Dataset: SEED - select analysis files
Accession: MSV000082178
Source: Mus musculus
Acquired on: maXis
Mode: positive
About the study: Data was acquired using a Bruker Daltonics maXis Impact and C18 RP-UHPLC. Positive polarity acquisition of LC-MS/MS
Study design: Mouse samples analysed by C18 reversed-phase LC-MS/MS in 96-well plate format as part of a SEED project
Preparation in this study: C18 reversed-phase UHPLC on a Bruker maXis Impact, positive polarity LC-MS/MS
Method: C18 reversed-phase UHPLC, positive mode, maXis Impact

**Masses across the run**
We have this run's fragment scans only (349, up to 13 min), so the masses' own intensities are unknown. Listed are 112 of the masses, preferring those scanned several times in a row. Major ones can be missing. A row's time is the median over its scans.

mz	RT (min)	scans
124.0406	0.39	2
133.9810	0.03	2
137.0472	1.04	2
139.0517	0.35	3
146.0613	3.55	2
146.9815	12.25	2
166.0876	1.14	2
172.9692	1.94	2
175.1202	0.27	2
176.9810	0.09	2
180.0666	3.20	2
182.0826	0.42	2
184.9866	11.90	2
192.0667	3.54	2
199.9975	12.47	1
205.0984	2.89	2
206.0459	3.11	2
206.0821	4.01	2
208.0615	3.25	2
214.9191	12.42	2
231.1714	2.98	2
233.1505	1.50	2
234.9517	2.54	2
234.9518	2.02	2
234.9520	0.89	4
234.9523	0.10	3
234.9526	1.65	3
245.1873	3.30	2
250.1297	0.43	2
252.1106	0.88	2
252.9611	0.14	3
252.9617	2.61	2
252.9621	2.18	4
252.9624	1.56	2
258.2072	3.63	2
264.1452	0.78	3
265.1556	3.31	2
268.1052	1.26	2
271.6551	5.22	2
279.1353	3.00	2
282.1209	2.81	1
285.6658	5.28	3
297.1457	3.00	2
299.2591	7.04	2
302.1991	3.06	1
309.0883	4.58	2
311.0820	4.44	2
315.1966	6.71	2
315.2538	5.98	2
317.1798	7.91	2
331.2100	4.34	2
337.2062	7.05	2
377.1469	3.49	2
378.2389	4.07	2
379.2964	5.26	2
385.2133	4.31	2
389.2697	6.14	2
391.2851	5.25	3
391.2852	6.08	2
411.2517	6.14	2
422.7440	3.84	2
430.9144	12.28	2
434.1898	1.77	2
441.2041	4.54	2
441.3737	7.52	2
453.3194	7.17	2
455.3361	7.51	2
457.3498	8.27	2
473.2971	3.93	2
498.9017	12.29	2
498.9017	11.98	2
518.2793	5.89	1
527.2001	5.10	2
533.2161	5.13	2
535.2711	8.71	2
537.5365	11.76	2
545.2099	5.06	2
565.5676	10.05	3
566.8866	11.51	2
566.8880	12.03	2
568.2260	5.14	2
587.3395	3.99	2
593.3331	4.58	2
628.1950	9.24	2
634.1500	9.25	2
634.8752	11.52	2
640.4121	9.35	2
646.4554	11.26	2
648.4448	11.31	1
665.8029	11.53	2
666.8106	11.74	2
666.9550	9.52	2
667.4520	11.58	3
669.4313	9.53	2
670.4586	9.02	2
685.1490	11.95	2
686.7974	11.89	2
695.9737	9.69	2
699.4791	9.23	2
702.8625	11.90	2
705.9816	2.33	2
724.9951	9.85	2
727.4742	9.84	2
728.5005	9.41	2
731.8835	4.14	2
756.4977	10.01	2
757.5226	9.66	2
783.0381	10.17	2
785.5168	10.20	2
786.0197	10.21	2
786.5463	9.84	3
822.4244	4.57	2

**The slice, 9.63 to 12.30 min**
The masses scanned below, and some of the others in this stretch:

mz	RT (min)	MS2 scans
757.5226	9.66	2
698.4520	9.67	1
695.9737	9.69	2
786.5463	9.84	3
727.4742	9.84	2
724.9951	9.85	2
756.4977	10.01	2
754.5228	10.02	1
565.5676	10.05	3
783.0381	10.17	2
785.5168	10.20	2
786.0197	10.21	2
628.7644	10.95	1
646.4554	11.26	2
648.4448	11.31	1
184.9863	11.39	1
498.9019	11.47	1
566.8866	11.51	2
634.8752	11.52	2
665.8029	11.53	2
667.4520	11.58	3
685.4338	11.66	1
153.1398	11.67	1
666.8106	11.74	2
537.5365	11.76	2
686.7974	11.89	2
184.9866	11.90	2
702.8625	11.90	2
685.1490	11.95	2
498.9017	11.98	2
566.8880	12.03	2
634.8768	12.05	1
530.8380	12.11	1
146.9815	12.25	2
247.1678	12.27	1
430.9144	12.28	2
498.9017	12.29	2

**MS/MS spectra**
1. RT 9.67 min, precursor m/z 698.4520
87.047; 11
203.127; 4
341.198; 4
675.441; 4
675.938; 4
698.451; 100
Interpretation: Reads as siloxane background ion. A better scan would help confirm this. (p = 0.93)

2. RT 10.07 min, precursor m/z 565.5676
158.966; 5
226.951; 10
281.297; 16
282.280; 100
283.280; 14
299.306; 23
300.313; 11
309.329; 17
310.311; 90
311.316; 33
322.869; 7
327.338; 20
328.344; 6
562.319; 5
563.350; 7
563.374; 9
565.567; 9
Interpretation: [M+H]+ of C36H72N2O2; probably N-[2-(hexadecanoylamino)ethyl]octadecanamide, CCCCCCCCCCCCCCCCCC(=O)NCCNC(=O)CCCCCCCCCCCCCCC or a near isomer. (p = 0.72). Likely class: Fatty Acyls.
Fragment ions: m/z 281.297 C18H37N2+; m/z 282.280 C18H36NO+; m/z 299.306 C18H39N2O+; m/z 309.329 C20H41N2+; m/z 310.311 C20H40NO+; m/z 327.338 C20H43N2O+; m/z 565.567 C36H73N2O2+ (precursor)

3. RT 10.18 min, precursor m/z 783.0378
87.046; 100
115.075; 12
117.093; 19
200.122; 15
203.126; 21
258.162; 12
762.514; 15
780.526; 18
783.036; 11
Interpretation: Small ions: 117.093 C6H13O2+, 87.046 C4H7O2+.

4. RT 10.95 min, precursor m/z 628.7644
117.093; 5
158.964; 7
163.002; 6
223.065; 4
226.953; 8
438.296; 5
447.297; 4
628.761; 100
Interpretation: Reads as inorganic or metal-containing ion. A better scan would help confirm this. (p = 0.78)

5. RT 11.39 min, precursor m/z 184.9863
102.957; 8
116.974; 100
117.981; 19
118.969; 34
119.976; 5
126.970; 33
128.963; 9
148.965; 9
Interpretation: Reads as inorganic or metal-containing ion. (p = 0.80)

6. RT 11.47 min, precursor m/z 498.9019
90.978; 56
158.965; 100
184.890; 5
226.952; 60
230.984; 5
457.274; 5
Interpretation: Reads as salt cluster ion. (p = 0.96)

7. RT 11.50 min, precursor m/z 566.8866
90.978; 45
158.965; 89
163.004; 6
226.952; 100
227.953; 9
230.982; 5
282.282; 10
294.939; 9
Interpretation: Reads as salt cluster ion. (p = 0.80)

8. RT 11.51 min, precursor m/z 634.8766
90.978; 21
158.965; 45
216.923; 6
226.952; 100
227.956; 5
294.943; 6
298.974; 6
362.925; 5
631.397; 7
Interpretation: Reads as salt cluster ion. (p = 0.80)

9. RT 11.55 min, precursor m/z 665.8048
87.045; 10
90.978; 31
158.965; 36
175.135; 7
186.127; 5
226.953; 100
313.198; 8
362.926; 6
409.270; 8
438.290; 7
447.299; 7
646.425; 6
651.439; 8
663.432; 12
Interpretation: Reads as inorganic or metal-containing ion. A better scan would help confirm this. (p = 0.78)

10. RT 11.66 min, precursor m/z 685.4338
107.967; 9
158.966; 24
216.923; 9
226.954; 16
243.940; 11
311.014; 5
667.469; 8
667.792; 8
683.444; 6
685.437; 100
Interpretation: Best ion formula, uncertain: C42H63NaO4P+. This ion alone may not settle the call.

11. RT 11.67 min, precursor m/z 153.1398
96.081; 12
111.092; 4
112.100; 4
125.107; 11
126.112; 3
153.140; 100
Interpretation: Composition C9H17N2+; not identified further. (p = 1.00). Likely class: Azepanes.
Fragment ions: m/z 96.081 C6H10N+; m/z 111.092 C6H11N2+; m/z 125.107 C7H13N2+; m/z 153.140 C9H17N2+ (precursor)

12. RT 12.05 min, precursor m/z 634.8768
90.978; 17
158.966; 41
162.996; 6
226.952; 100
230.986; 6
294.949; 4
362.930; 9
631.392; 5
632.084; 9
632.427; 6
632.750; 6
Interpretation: Reads as salt cluster ion. (p = 0.80)

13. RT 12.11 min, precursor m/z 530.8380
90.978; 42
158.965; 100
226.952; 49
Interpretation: Reads as inorganic or metal-containing ion. (p = 0.80)

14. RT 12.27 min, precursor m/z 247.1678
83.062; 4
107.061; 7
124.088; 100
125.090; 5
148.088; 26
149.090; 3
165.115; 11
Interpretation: Best ion formula, uncertain: C12H19N6+. (p = 0.74).
Fragment ions: m/z 83.062 C4H7N2+; m/z 107.061 C6H7N2+; m/z 124.088 C6H10N3+; m/z 148.088 C8H10N3+; m/z 165.115 C8H13N4+

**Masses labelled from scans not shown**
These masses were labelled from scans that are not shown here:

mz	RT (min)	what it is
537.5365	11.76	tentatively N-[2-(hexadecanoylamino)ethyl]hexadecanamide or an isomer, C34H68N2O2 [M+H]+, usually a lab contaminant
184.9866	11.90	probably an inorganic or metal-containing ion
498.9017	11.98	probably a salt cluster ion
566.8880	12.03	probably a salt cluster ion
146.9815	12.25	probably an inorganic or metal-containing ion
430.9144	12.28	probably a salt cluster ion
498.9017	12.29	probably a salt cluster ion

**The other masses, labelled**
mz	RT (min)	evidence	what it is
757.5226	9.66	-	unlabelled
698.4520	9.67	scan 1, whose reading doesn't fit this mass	unlabelled
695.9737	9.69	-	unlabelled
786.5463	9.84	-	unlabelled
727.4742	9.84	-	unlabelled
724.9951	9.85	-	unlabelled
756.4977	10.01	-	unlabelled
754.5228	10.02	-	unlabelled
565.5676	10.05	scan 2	likely N-[2-(hexadecanoylamino)ethyl]octadecanamide or an isomer, C36H72N2O2 [M+H]+, usually a lab contaminant
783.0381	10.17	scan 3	unlabelled
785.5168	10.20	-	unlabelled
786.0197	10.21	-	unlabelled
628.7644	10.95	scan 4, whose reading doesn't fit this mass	unlabelled
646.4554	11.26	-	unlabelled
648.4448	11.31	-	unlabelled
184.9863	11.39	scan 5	probably an inorganic or metal-containing ion
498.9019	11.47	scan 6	probably a salt cluster ion
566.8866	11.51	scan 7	probably a salt cluster ion
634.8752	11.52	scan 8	probably a salt cluster ion
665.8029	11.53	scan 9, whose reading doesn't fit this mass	unlabelled
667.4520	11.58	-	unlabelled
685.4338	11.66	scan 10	tentatively C42H63NaO4P+
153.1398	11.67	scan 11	C9H17N2+
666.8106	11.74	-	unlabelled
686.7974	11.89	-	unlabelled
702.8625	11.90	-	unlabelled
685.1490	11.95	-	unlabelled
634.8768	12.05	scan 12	probably a salt cluster ion
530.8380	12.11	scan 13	probably an inorganic or metal-containing ion
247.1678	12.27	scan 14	tentatively C12H19N6+